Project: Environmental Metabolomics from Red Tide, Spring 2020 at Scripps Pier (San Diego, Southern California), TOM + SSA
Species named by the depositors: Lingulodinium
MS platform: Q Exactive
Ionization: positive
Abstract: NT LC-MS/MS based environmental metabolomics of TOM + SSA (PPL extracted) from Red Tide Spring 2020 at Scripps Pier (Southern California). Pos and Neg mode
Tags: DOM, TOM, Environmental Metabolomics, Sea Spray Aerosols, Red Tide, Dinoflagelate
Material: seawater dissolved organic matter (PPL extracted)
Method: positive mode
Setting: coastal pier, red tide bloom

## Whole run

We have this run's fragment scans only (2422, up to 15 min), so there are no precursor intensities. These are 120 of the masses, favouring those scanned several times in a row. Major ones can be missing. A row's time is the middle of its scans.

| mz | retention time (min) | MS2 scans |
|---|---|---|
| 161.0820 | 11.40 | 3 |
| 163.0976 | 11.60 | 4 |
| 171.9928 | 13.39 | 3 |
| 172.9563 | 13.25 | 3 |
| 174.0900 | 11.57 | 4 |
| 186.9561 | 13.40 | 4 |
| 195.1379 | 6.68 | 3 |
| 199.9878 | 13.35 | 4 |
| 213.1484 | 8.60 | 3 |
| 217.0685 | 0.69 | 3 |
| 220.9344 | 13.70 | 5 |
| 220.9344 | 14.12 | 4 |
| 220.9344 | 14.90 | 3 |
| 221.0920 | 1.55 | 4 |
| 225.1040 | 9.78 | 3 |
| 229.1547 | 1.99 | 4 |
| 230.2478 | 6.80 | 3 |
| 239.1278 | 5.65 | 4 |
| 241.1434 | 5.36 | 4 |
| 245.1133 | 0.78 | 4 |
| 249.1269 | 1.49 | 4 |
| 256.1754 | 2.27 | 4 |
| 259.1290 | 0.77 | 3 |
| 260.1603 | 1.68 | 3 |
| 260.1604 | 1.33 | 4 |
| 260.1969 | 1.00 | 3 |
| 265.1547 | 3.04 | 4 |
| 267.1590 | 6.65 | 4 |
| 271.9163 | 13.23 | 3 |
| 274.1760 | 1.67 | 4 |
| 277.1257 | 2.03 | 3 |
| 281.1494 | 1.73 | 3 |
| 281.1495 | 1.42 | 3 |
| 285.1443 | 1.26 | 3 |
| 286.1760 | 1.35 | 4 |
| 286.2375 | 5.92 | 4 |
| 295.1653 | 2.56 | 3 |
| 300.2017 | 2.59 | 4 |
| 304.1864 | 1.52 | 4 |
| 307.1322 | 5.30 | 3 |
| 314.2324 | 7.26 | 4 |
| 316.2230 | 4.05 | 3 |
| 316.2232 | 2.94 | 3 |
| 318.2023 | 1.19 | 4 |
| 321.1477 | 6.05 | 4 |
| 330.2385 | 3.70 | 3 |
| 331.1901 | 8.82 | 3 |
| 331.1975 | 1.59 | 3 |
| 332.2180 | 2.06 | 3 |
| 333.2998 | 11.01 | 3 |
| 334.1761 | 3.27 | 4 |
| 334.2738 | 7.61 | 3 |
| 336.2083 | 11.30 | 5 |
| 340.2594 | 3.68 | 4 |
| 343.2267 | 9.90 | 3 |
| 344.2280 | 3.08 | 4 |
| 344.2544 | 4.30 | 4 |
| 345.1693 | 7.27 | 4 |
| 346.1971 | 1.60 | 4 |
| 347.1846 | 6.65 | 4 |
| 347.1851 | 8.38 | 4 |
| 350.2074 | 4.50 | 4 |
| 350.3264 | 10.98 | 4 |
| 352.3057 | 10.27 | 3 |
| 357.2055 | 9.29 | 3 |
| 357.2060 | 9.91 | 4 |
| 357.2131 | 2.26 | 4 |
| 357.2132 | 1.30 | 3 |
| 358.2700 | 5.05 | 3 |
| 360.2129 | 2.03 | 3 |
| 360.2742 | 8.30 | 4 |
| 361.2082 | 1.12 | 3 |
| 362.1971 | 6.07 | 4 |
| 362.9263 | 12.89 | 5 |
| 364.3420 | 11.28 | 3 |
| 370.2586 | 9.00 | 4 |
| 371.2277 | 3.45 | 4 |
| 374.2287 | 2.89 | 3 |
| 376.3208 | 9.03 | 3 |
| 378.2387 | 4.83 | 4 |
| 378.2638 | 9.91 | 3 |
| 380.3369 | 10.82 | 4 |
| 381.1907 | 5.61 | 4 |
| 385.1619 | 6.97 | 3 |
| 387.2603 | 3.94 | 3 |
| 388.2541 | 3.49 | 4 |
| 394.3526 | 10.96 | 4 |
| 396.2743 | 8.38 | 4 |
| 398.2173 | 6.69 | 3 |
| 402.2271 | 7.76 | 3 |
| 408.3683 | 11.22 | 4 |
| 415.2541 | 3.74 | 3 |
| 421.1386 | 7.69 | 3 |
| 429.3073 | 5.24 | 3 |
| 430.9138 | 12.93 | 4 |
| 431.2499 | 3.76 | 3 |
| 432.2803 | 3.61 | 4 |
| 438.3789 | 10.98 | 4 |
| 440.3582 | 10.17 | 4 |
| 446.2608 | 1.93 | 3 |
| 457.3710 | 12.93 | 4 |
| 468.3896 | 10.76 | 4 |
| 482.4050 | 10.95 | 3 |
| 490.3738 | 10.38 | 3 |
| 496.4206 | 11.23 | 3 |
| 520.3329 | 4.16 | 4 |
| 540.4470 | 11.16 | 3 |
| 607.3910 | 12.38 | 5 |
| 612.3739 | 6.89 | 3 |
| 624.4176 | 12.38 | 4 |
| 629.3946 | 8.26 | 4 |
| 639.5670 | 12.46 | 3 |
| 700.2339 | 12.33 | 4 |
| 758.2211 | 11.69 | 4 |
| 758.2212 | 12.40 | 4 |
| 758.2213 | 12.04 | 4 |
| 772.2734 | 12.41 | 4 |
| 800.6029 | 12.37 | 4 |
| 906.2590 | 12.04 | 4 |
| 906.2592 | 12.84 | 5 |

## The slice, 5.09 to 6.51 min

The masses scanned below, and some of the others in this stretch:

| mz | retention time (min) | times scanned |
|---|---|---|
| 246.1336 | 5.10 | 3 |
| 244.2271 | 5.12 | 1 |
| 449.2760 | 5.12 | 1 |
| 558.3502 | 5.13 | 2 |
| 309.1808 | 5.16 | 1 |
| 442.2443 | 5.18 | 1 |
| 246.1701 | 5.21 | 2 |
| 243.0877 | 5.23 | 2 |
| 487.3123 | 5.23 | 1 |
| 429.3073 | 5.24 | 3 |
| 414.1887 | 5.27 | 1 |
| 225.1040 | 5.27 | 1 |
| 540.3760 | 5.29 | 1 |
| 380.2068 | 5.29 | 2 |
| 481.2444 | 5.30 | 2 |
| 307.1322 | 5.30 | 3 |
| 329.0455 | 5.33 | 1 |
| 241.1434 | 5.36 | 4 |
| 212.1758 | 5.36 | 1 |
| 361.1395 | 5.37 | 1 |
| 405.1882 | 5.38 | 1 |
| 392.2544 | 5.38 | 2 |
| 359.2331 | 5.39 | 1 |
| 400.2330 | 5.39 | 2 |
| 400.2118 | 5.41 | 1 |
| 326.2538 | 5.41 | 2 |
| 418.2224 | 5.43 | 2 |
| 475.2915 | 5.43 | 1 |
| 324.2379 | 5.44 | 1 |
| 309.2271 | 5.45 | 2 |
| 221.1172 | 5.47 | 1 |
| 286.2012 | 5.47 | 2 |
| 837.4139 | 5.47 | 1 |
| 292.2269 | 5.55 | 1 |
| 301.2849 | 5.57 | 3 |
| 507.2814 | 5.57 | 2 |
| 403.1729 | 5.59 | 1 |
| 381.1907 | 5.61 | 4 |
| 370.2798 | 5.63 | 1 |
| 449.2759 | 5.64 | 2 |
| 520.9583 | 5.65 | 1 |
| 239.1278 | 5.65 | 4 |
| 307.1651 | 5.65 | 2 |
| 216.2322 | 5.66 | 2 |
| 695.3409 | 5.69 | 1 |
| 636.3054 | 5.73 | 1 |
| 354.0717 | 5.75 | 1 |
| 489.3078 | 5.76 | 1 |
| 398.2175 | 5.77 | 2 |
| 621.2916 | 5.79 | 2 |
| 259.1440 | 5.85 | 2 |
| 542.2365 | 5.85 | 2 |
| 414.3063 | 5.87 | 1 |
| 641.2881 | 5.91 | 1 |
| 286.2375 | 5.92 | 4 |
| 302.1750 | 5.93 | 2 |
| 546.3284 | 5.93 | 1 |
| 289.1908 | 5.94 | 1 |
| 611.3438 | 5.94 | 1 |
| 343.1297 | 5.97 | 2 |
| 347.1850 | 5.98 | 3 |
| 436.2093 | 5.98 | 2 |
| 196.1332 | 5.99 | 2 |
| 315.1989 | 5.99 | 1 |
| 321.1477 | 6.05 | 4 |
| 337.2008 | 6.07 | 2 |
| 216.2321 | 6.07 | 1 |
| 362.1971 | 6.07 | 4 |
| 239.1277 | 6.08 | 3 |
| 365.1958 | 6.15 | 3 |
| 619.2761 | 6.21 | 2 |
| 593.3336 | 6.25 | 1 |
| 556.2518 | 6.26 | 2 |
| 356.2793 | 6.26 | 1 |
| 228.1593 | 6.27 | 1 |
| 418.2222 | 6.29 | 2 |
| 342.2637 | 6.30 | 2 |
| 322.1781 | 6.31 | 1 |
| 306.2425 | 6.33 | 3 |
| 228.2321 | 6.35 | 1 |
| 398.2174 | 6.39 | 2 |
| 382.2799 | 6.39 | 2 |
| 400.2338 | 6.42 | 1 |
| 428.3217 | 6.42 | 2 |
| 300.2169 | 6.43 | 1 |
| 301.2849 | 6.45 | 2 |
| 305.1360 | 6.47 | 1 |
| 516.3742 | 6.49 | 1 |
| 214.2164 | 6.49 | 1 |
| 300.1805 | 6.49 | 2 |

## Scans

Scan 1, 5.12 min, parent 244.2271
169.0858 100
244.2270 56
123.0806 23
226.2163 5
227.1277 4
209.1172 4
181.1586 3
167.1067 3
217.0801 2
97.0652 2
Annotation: The ion is C14H30NO2+. Some main peaks are unassigned, so the spectrum may be mixed.

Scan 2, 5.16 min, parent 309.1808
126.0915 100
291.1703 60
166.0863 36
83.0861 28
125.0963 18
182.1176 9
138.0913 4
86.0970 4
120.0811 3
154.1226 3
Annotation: Best ion formula, uncertain: C16H25N2O4+. This spectrum alone may not be enough to confirm it.
Peak formulas, by exact mass:
83.0861 = C6H11+
125.0963 = C8H13O+
126.0915 = C7H12NO+
138.0913 = C8H12NO+
166.0863 = C9H12NO2+
182.1176 = C10H16NO2+
291.1703 = C16H23N2O3+ (H2O lost)

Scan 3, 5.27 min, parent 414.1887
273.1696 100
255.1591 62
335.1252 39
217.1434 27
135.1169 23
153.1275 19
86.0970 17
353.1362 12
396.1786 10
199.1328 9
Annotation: Losses from the precursor: C2H8NO4P to 273.1696. Tentative formulas, best first: C16H33NO9P+ 0.73; C21H29NNaO6+ 0.26. Top candidate: [M+H]+ of C16H32NO9P. If C16H33NO9P+: fragment formulas: 396.1786 C16H31NO8P+, 353.1362 C14H26O8P+, 335.1252 C14H24O7P+, 273.1696 C14H25O5+, 255.1591 C14H23O4+, 217.1434 C11H21O4+, 199.1328 C11H19O3+, 153.1275 C10H17O+, 135.1169 C10H15+, 86.0970 C5H12N+. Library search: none.

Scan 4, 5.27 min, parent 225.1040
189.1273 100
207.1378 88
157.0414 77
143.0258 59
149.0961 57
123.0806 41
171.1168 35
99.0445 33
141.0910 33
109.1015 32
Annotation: C13H18ClO+; most likely C13H17ClO as [M+H]+. No structure assigned.
Peak formulas, by exact mass:
109.1015 = C8H13+
123.0806 = C8H11O+
143.0258 = C7H8ClO+ (C6H10 lost)
149.0961 = C10H13O+ (C3H5Cl lost)
157.0414 = C8H10ClO+ (C5H8 lost)
171.1168 = C13H15+
189.1273 = C13H17O+ (HCl lost)

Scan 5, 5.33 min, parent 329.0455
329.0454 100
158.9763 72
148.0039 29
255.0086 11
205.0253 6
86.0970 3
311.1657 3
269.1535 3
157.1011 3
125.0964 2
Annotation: Likely OCC1COC(Cn2ccnc2)(c2ccc(Cl)cc2Cl)O1 (C14H14Cl2N2O3, [M+H]+). Likely class: Benzene and substituted derivatives.
Structure candidates for C14H14Cl2N2O3 [M+H]+, most likely first:
0.81 OCC1COC(Cn2ccnc2)(c2ccc(Cl)cc2Cl)O1
0.19 not listed
Peak formulas, by exact mass:
86.0970 = C5H12N+
158.9763 = C7H5Cl2+
255.0086 = C11H9Cl2N2O+ (C3H6O2 lost)
329.0454 = precursor

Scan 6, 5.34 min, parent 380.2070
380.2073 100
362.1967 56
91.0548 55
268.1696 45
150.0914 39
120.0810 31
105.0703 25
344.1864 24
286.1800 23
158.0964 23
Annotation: C20H30NO6+; most likely C20H29NO6 as [M+H]+. No structure assigned.
Peak formulas, by exact mass:
91.0548 = C7H7+
105.0703 = C8H9+
120.0810 = C8H10N+
150.0914 = C9H12NO+
158.0964 = C11H12N+
268.1696 = C18H22NO+
286.1800 = C18H24NO2+ (C2H6O4 lost)
344.1864 = C20H26NO4+ (2 H2O lost)
362.1967 = C20H28NO5+ (H2O lost)
380.2073 = precursor

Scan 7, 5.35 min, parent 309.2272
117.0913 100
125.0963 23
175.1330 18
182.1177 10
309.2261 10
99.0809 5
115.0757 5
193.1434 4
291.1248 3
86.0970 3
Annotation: C15H33O6+; most likely C15H32O6 as [M+H]+. No structure assigned. Likely class: Organooxygen compounds.
Structure candidates for C15H32O6 [M+H]+, most likely first:
0.19 PPG (5), CC(O)COC(C)COC(C)COC(C)COC(C)CO
0.10 OCCCOCCCOCCCOCCCOCCCO
0.08 CC(O)COCC(C)OC(C)COCC(C)OC(C)CO
0.05 CC(O)COC(C)COCC(C)OCC(C)OCC(C)O
0.03 CC(O)COCC(C)OCC(C)OCC(C)OCC(C)O (in silico)
0.55 not listed
Peak formulas, by exact mass:
99.0809 = C6H11O+
115.0757 = C6H11O2+
117.0913 = C6H13O2+
125.0963 = C8H13O+
175.1330 = C9H19O3+
309.2261 = precursor

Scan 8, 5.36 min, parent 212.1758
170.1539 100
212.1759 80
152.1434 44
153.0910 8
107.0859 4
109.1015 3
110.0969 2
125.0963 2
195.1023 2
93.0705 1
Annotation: C11H22N3O+; most likely C11H21N3O as [M+H]+. No structure assigned.
Peak formulas, by exact mass:
152.1434 = C10H18N+ (CH4N2O lost)
170.1539 = C10H20NO+ (CH2N2 lost)
212.1759 = precursor

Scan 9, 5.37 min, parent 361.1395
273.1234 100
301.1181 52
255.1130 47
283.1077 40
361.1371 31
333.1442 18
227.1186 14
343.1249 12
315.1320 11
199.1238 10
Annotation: C18H21N2O6+; most likely C18H20N2O6 as [M+H]+. No structure assigned.
Structure candidates for C18H20N2O6 [M+H]+, most likely first:
0.09 CC1=C(CCC(=O)O)C(=Cc2[nH]c(C=O)c(C)c2CCC(=O)O)NC1=O (in silico)
0.03 Cc1c(-c2[nH]c(C=O)c(CCC(=O)O)c2C)[nH]c(C=O)c1CCC(=O)O (in silico)
0.03 Cc1c(C=O)[nH]c(-c2[nH]c(C=O)c(C)c2CCC(=O)O)c1CCC(=O)O (in silico)
0.85 not listed
Peak formulas, by exact mass:
199.1238 = C13H15N2+
227.1186 = C14H15N2O+
255.1130 = C15H15N2O2+
273.1234 = C15H17N2O3+ (C3H4O3 lost)
283.1077 = C16H15N2O3+ (C2H6O3 lost)
301.1181 = C16H17N2O4+ (C2H4O2 lost)
333.1442 = C17H21N2O5+ (CO lost)
361.1371 = precursor

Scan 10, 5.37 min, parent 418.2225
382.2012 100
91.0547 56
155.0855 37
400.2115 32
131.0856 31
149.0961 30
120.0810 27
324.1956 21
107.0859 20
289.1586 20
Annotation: The ion is C23H32NO6+.
Peak formulas, by exact mass:
91.0547 = C7H7+
107.0859 = C8H11+
120.0810 = C8H10N+
131.0856 = C10H11+
149.0961 = C10H13O+
155.0855 = C12H11+
289.1586 = C21H21O+
324.1956 = C21H26NO2+ (C2H6O4 lost)
382.2012 = C23H28NO4+ (2 H2O lost)
400.2115 = C23H30NO5+ (H2O lost)

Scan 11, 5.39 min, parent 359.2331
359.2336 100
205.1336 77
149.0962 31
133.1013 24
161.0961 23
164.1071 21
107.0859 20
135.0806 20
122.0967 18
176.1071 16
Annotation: The ion is C21H31N2O3+.
Peak formulas, by exact mass:
107.0859 = C8H11+
122.0967 = C8H12N+
133.1013 = C10H13+
135.0806 = C9H11O+
149.0962 = C10H13O+
161.0961 = C11H13O+
164.1071 = C10H14NO+
176.1071 = C11H14NO+
205.1336 = C12H17N2O+
359.2336 = precursor

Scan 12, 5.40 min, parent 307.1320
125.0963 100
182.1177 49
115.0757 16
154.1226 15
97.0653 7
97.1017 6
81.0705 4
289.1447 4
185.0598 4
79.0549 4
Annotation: C12H23N2O5S+; most likely C12H22N2O5S as [M+H]+. No structure assigned. Likely class: Carboxylic acids and derivatives.
Structure candidates for C12H22N2O5S [M+H]+, most likely first:
0.18 CCCCCC=CC(=O)NCC(=O)NCCS(=O)(=O)O (in silico)
0.82 not listed
Peak formulas, by exact mass:
81.0705 = C6H9+
97.0653 = C6H9O+
97.1017 = C7H13+
115.0757 = C6H11O2+
125.0963 = C8H13O+
154.1226 = C9H16NO+
182.1177 = C10H16NO2+

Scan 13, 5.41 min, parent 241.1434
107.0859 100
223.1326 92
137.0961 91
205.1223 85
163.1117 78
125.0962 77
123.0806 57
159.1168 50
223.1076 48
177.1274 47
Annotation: C13H21O4+; most likely C13H20O4 as [M+H]+. No structure assigned.
Peak formulas, by exact mass:
107.0859 = C8H11+
123.0806 = C8H11O+
125.0962 = C8H13O+
137.0961 = C9H13O+
159.1168 = C12H15+
163.1117 = C11H15O+ (C2H6O3 lost)
177.1274 = C12H17O+ (CH2O2 + H2O lost)
205.1223 = C13H17O2+ (2 H2O lost)
223.1326 = C13H19O3+ (H2O lost)

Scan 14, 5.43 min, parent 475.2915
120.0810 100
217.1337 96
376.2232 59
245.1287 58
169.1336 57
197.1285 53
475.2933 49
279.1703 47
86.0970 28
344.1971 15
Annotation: C25H39N4O5+; most likely C25H38N4O5 as [M+H]+. No structure assigned. Likely class: Polypeptides.
Peak formulas, by exact mass:
86.0970 = C5H12N+
120.0810 = C8H10N+
169.1336 = C9H17N2O+
197.1285 = C10H17N2O2+
217.1337 = C13H17N2O+
245.1287 = C14H17N2O2+
279.1703 = C15H23N2O3+
344.1971 = C19H26N3O3+
376.2232 = C20H30N3O4+ (C5H9NO lost)
475.2933 = precursor

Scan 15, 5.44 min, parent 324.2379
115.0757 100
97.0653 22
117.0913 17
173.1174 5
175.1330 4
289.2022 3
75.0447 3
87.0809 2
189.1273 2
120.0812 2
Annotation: C15H34NO6+; most likely C15H30O6 as [M+NH4]+. No structure assigned.
Peak formulas, by exact mass:
97.0653 = C6H9O+
115.0757 = C6H11O2+
117.0913 = C6H13O2+
173.1174 = C9H17O3+

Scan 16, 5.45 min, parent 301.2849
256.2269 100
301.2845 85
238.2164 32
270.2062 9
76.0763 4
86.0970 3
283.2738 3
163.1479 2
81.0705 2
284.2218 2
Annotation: C17H37N2O2+; most likely C17H36N2O2 as [M+H]+. No structure assigned.
Structure candidates for C17H36N2O2 [M+H]+, most likely first:
0.13 CN(C)CCCNC(=O)CCCCCCCCCCCO (in silico)
0.87 not listed
Peak formulas, by exact mass:
238.2164 = C15H28NO+
256.2269 = C15H30NO2+ (C2H7N lost)
301.2845 = precursor

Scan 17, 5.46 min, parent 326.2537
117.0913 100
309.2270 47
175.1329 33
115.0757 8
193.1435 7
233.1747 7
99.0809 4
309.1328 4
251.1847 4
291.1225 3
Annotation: Comes out with scan 7, and together they fit one molecule, C15H32O6, as [M+H]+ there and [M+NH4]+ here. [M+NH4]+ of C15H32O6; a weak lead is PPG (5), CC(O)COC(C)COC(C)COC(C)COC(C)CO or something close to it. Likely class: Organooxygen compounds.
Structure candidates for C15H32O6 [M+NH4]+, most likely first:
0.33 PPG (5), CC(O)COC(C)COC(C)COC(C)COC(C)CO
0.22 OCCCOCCCOCCCOCCCOCCCO
0.06 CC(O)COCC(C)OCC(C)OCC(C)OCC(C)O (in silico)
0.04 CC(O)COC(C)COCC(C)OCC(C)OCC(C)O
0.03 CC(O)COCC(C)OC(C)COCC(C)OC(C)CO
0.32 not listed
Peak formulas, by exact mass:
99.0809 = C6H11O+
115.0757 = C6H11O2+
117.0913 = C6H13O2+
175.1329 = C9H19O3+
193.1435 = C9H21O4+
233.1747 = C12H25O4+
251.1847 = C12H27O5+ (C3H9NO lost)
309.2270 = C15H33O6+ (NH3 lost)

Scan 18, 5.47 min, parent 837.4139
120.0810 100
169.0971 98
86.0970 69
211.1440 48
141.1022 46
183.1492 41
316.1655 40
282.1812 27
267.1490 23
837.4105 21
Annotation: C41H57N8O11+; most likely C41H56N8O11 as [M+H]+. No structure assigned.
Peak formulas, by exact mass:
86.0970 = C5H12N+
120.0810 = C8H10N+
141.1022 = C7H13N2O+
169.0971 = C8H13N2O2+
183.1492 = C10H19N2O+
211.1440 = C11H19N2O2+
267.1490 = C17H19N2O+
282.1812 = C14H24N3O3+
316.1655 = C17H22N3O3+
837.4105 = precursor

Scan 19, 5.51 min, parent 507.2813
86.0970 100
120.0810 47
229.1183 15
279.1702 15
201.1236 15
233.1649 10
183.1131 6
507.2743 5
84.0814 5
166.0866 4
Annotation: C25H39N4O7+; most likely C25H38N4O7 as [M+H]+. No structure assigned. Likely class: Polypeptides.
Peak formulas, by exact mass:
84.0814 = C5H10N+
86.0970 = C5H12N+
120.0810 = C8H10N+
166.0866 = C9H12NO2+
183.1131 = C9H15N2O2+
201.1236 = C9H17N2O3+
229.1183 = C10H17N2O4+
233.1649 = C14H21N2O+
279.1702 = C15H23N2O3+

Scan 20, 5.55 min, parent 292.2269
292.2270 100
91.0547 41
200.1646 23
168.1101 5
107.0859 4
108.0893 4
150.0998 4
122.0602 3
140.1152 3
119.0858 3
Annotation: C18H30NO2+; most likely C18H29NO2 as [M+H]+. No structure assigned.
Peak formulas, by exact mass:
91.0547 = C7H7+
107.0859 = C8H11+
119.0858 = C9H11+
122.0602 = C7H8NO+
200.1646 = C11H22NO2+ (C7H8 lost)
292.2270 = precursor

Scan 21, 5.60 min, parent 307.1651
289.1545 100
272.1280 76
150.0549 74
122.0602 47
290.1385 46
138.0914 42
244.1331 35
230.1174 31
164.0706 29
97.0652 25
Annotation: The ion is C16H23N2O4+.
Peak formulas, by exact mass:
97.0652 = C6H9O+
122.0602 = C7H8NO+
138.0914 = C8H12NO+
150.0549 = C8H8NO2+
164.0706 = C9H10NO2+
230.1174 = C14H16NO2+ (C2H7NO2 lost)
244.1331 = C15H18NO2+ (CH5NO2 lost)
272.1280 = C16H18NO3+ (H2O + NH3 lost)
289.1545 = C16H21N2O3+ (H2O lost)
290.1385 = C16H20NO4+ (NH3 lost)

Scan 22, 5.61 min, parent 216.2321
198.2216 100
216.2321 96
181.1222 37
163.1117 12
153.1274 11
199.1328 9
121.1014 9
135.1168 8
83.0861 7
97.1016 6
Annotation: C13H30NO+; most likely C13H29NO as [M+H]+. No structure assigned.
Peak formulas, by exact mass:
83.0861 = C6H11+
97.1016 = C7H13+
198.2216 = C13H28N+ (H2O lost)
216.2321 = precursor

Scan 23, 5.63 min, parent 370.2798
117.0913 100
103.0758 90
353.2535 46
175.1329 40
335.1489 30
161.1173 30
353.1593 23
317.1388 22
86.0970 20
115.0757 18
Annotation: C17H40NO7+; most likely C17H36O7 as [M+NH4]+. No structure assigned.
Peak formulas, by exact mass:
103.0758 = C5H11O2+
115.0757 = C6H11O2+
117.0913 = C6H13O2+
161.1173 = C8H17O3+
175.1329 = C9H19O3+
353.2535 = C17H37O7+ (NH3 lost)

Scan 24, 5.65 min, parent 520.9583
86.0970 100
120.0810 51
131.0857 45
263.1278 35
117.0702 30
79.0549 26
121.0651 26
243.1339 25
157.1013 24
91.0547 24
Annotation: By mass alone: 157.1013 C12H13+, 131.0857 C10H11+, 121.0651 C8H9O+, 120.0810 C8H10N+, 117.0702 C9H9+, 91.0547 C7H7+, 86.0970 C5H12N+. Often a marker: 120.0810 (phenylalanine immonium), 91.0547 (benzyl or tropylium), 86.0970 (leucine or isoleucine immonium); isomers are possible. Formula: undetermined. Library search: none.

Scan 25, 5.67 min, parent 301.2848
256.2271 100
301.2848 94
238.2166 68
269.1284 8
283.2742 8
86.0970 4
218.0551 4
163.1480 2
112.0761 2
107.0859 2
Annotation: C17H37N2O2+; most likely C17H36N2O2 as [M+H]+. No structure assigned.
Peak formulas, by exact mass:
86.0970 = C5H12N+
238.2166 = C15H28NO+
256.2271 = C15H30NO2+ (C2H7N lost)
283.2742 = C17H35N2O+ (H2O lost)
301.2848 = precursor

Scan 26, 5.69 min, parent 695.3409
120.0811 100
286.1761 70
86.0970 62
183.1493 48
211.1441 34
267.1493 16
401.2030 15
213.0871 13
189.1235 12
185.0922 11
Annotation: C35H47N6O9+; most likely C35H46N6O9 as [M+H]+. No structure assigned. Likely class: Polypeptides.
Structure candidates for C35H46N6O9 [M+H]+, most likely first:
0.09 CC(C)CC(NC(=O)C1CCCN1C(=O)C(CC(=O)O)NC(=O)C(Cc1ccccc1)NC(=O)C(N)Cc1ccccc1)C(=O)NCC(=O)O (in silico)
0.03 CCC(C)C(NC(=O)C1CCCN1C(=O)C(CC(=O)O)NC(=O)C(Cc1ccccc1)NC(=O)C(N)Cc1ccccc1)C(=O)NCC(=O)O (in silico)
0.88 not listed
Peak formulas, by exact mass:
86.0970 = C5H12N+
120.0811 = C8H10N+
183.1493 = C10H19N2O+
185.0922 = C8H13N2O3+
189.1235 = C8H17N2O3+
211.1441 = C11H19N2O2+
213.0871 = C9H13N2O4+
267.1493 = C17H19N2O+
286.1761 = C13H24N3O4+
401.2030 = C17H29N4O7+

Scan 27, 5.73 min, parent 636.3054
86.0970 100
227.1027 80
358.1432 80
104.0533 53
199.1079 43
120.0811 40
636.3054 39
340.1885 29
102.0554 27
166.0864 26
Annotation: C30H46N5O8S+; most likely C30H45N5O8S as [M+H]+. No structure assigned. Likely class: Polypeptides.
Structure candidates for C30H45N5O8S [M+H]+, most likely first:
0.10 CCC(C)C(NC(=O)C(CCC(=O)O)NC(=O)C1CCCN1C(=O)C(N)CCSC)C(=O)NC(Cc1ccccc1)C(=O)O (in silico)
0.90 not listed
Peak formulas, by exact mass:
86.0970 = C5H12N+
102.0554 = C4H8NO2+
104.0533 = C4H10NS+
120.0811 = C8H10N+
166.0864 = C9H12NO2+
199.1079 = C9H15N2O3+
227.1027 = C10H15N2O4+
340.1885 = C18H28O6+•
358.1432 = C15H24N3O5S+
636.3054 = precursor

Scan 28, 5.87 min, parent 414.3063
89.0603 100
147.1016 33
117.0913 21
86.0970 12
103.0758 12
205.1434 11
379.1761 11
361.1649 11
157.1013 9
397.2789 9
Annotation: By mass alone: 157.1013 C12H13+, 147.1016 C7H15O3+, 117.0913 C6H13O2+, 103.0758 C5H11O2+, 89.0603 C4H9O2+, 86.0970 C5H12N+. Often a marker: 89.0603 (polyethylene glycol unit); isomers are possible. Formula: undetermined. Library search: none.

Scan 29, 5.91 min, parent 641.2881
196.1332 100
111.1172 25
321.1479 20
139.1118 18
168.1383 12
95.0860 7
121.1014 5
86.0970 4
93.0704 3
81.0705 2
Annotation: Best ion formula, uncertain: C26H49N4O10S2+.
Structure candidates for C13H24N2O5S [2M+H]+, most likely first:
0.12 CCCCCCC=CC(=O)NCC(=O)NCCS(=O)(=O)O (in silico)
0.88 not listed
Peak formulas, by exact mass:
95.0860 = C7H11+
111.1172 = C8H15+
121.1014 = C9H13+
139.1118 = C9H15O+
168.1383 = C10H18NO+
196.1332 = C11H18NO2+
321.1479 = C13H25N2O5S+

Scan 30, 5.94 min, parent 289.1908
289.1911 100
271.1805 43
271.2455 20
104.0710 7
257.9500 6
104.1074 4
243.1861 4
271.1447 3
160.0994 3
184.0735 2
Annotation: C17H25N2O2+; most likely C17H24N2O2 as [M+H]+. No structure assigned.
Peak formulas, by exact mass:
104.0710 = C4H10NO2+
104.1074 = C5H14NO+
243.1861 = C16H23N2+ (CH2O2 lost)
271.1805 = C17H23N2O+ (H2O lost)
289.1911 = precursor

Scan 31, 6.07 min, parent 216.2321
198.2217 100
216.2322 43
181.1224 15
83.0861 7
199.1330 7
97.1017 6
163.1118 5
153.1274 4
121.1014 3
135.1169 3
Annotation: Tentatively the lipid SPB 13:0;O (C13H29NO, [M+H]+).
Peak formulas, by exact mass:
83.0861 = C6H11+
97.1017 = C7H13+
198.2217 = C13H28N+ (H2O lost)
216.2322 = precursor

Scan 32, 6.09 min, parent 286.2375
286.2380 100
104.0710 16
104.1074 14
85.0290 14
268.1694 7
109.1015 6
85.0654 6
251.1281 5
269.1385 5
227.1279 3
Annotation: C16H32NO3+; most likely C16H31NO3 as [M+H]+. No structure assigned.
Peak formulas, by exact mass:
85.0290 = C4H5O2+
85.0654 = C5H9O+
104.0710 = C4H10NO2+
104.1074 = C5H14NO+
109.1015 = C8H13+
286.2380 = precursor

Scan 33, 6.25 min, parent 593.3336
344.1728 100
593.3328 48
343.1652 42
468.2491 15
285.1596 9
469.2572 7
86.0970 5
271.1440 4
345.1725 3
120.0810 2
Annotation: C33H45N4O6+; most likely C33H44N4O6 as [M+H]+. No structure assigned. Likely class: Tetrapyrroles and derivatives.
Structure candidates for C33H44N4O6 [M+H]+, most likely first:
0.16 CCC1=C(C)C(Cc2[nH]c(C=C3N=C(CC4NC(=O)C(C)C4CC)C(C)=C3CCC(=O)O)c(CCC(=O)O)c2C)NC1=O (in silico)
0.84 not listed
Peak formulas, by exact mass:
86.0970 = C5H12N+
285.1596 = C17H21N2O2+
343.1652 = C19H23N2O4+
344.1728 = C19H24N2O4+•
468.2491 = C26H34N3O5+
593.3328 = precursor

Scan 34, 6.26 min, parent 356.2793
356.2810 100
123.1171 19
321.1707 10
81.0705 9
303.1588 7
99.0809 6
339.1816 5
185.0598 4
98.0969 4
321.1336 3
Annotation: Best ion formula, uncertain: C20H38NO4+.
Peak formulas, by exact mass:
81.0705 = C6H9+
98.0969 = C6H12N+
99.0809 = C6H11O+
123.1171 = C9H15+
356.2810 = precursor

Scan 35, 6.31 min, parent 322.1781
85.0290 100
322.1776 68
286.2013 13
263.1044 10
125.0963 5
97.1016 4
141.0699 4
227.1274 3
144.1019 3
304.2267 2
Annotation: Losses from the precursor: HCl to 286.2013, C3H9N to 263.1044. By mass alone: 125.0963 C8H13O+, 85.0290 C4H5O2+. Formula: undetermined. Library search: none.

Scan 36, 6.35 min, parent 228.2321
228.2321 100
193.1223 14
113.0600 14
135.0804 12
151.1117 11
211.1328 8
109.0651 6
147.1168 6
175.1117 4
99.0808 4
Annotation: Best ion formula, uncertain: C14H30NO+. This spectrum alone may not be enough to confirm it.

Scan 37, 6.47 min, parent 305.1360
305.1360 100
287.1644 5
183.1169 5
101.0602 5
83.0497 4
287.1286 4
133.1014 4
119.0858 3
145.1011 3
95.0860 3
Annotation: C15H22NaO5+; most likely C15H22O5 as [M+Na]+. No structure assigned.
Structure candidates for C15H22O5 [M+Na]+, most likely first:
0.06 artemisinin, CC1CCC2C(C)C(=O)OC3OC4(C)CCC1C32OO4
0.04 CC(C=CC1(O)C2(C)COC1(C)CC(O)C2)=CC(=O)O
0.90 not listed
Peak formulas, by exact mass:
83.0497 = C5H7O+
95.0860 = C7H11+
101.0602 = C5H9O2+
119.0858 = C9H11+
133.1014 = C10H13+
145.1011 = C11H13+
183.1169 = C14H15+
305.1360 = precursor

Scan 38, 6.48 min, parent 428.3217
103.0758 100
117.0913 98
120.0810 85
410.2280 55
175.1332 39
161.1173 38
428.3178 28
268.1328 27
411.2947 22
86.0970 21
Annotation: The ion is C20H46NO8+. This scan alone may not settle the call.
Peak formulas, by exact mass:
103.0758 = C5H11O2+
117.0913 = C6H13O2+
161.1173 = C8H17O3+
175.1332 = C9H19O3+
411.2947 = C20H43O8+ (NH3 lost)
428.3178 = precursor

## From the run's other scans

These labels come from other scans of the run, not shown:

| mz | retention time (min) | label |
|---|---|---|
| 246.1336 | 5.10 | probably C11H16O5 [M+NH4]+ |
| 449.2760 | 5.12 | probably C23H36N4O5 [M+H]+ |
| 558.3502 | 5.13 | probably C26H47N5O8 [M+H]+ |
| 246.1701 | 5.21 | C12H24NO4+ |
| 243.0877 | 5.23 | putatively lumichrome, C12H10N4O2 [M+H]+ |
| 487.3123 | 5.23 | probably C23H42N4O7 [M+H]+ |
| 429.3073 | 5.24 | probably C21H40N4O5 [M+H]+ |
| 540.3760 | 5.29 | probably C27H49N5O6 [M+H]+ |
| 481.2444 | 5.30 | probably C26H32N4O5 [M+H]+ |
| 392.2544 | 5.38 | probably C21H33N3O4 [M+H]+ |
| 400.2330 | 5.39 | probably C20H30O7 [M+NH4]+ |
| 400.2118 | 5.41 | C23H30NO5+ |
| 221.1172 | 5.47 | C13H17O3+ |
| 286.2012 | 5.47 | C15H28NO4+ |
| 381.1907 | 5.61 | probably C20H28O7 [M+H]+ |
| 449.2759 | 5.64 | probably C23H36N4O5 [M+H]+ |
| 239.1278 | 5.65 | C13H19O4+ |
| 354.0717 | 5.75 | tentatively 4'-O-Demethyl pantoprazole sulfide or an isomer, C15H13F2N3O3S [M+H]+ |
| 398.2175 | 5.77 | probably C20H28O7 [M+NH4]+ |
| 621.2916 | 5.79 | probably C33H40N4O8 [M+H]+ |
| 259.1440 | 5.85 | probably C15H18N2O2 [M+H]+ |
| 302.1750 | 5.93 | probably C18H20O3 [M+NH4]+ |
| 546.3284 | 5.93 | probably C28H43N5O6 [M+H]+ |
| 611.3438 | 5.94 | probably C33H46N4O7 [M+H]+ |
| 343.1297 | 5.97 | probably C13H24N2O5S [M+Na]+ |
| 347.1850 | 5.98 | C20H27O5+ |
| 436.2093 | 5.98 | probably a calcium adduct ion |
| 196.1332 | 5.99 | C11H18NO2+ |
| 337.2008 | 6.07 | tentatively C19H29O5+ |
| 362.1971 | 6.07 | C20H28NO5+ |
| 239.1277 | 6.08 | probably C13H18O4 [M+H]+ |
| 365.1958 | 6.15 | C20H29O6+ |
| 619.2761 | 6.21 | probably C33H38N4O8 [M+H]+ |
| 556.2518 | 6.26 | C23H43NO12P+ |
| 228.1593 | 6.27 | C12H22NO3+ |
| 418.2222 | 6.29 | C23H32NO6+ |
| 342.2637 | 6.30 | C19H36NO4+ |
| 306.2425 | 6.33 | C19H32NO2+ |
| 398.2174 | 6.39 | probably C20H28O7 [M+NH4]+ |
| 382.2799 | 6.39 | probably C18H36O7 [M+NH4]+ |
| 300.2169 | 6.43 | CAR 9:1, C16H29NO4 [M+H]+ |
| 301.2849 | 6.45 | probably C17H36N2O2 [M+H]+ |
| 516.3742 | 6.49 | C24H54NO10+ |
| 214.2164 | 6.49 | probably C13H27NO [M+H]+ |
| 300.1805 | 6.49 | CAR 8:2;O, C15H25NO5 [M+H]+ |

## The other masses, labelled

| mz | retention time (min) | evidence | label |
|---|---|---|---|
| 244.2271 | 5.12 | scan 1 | probably C14H30NO2+ (the spectrum may be mixed) |
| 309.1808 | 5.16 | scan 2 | tentatively C16H25N2O4+ |
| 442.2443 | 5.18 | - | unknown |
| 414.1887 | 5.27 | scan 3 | unknown |
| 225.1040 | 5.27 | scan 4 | probably C13H17ClO [M+H]+ |
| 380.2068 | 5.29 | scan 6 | probably C20H29NO6 [M+H]+ |
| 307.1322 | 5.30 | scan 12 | probably C12H22N2O5S [M+H]+ |
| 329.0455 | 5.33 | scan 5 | likely OCC1COC(Cn2ccnc2)(c2ccc(Cl)cc2Cl)O1, C14H14Cl2N2O3 [M+H]+ |
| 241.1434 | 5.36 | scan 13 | probably C13H20O4 [M+H]+ |
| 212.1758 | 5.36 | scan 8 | probably C11H21N3O [M+H]+ |
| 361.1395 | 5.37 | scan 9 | probably C18H20N2O6 [M+H]+ |
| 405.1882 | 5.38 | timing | probably [M+Na]+ of the molecule that gives 400.2330 (C20H30O7) |
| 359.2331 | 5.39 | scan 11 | C21H31N2O3+ |
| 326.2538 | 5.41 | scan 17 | tentatively PPG (5) or an isomer, C15H32O6 [M+NH4]+, usually a lab contaminant |
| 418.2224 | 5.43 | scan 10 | C23H32NO6+ |
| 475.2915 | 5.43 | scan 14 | probably C25H38N4O5 [M+H]+ |
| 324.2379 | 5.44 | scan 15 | probably C15H30O6 [M+NH4]+ |
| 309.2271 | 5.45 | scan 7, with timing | probably [M+H]+ of the molecule that gives 326.2538 (tentatively PPG (5) or an isomer), usually a lab contaminant |
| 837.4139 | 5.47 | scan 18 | probably C41H56N8O11 [M+H]+ |
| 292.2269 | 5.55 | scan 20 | probably C18H29NO2 [M+H]+ |
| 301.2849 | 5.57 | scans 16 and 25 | probably C17H36N2O2 [M+H]+ |
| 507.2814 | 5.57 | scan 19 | probably C25H38N4O7 [M+H]+ |
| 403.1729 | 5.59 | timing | probably [M+Na]+ of the molecule that gives 381.1907 (C20H28O7) |
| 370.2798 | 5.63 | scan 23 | probably C17H36O7 [M+NH4]+ |
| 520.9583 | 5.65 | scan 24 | unknown |
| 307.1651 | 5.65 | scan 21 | C16H23N2O4+ |
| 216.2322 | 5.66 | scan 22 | probably C13H29NO [M+H]+ |
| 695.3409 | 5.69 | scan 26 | probably C35H46N6O9 [M+H]+ |
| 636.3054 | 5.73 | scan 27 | probably C30H45N5O8S [M+H]+ |
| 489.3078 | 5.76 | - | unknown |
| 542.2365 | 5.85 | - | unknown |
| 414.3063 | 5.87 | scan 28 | unknown |
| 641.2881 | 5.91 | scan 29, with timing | probably [2M+H]+ of the molecule that gives 343.1297 (C13H24N2O5S) |
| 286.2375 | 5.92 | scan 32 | probably C16H31NO3 [M+H]+ |
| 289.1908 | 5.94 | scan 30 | probably C17H24N2O2 [M+H]+ |
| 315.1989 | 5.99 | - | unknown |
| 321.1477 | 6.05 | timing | probably [M+H]+ of the molecule that gives 343.1297 (C13H24N2O5S) |
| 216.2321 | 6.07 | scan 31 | tentatively SPB 13:0;O, C13H29NO [M+H]+ |
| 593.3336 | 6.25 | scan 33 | probably C33H44N4O6 [M+H]+ |
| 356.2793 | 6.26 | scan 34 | tentatively C20H38NO4+ |
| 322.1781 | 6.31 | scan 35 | unknown |
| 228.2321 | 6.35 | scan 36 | tentatively C14H30NO+ |
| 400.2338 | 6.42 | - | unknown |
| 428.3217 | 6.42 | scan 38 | probably C20H46NO8+ |
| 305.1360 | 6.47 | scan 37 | probably C15H22O5 [M+Na]+ |

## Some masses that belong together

- At 5.39 min, 2 masses probably come from one molecule, C20H30O7: 400.2330 [M+NH4]+ and 405.1882 [M+Na]+.
- At 5.41 min, 2 masses probably come from one molecule, tentatively PPG (5) or an isomer (C15H32O6), usually a lab contaminant: 326.2538 [M+NH4]+ and 309.2271 [M+H]+.
- At 5.61 min, 2 masses probably come from one molecule, C20H28O7: 381.1907 [M+H]+ and 403.1729 [M+Na]+.
- At 5.97 min, 3 masses probably come from one molecule, C13H24N2O5S: 343.1297 [M+Na]+, 321.1477 [M+H]+ and 641.2881 [2M+H]+.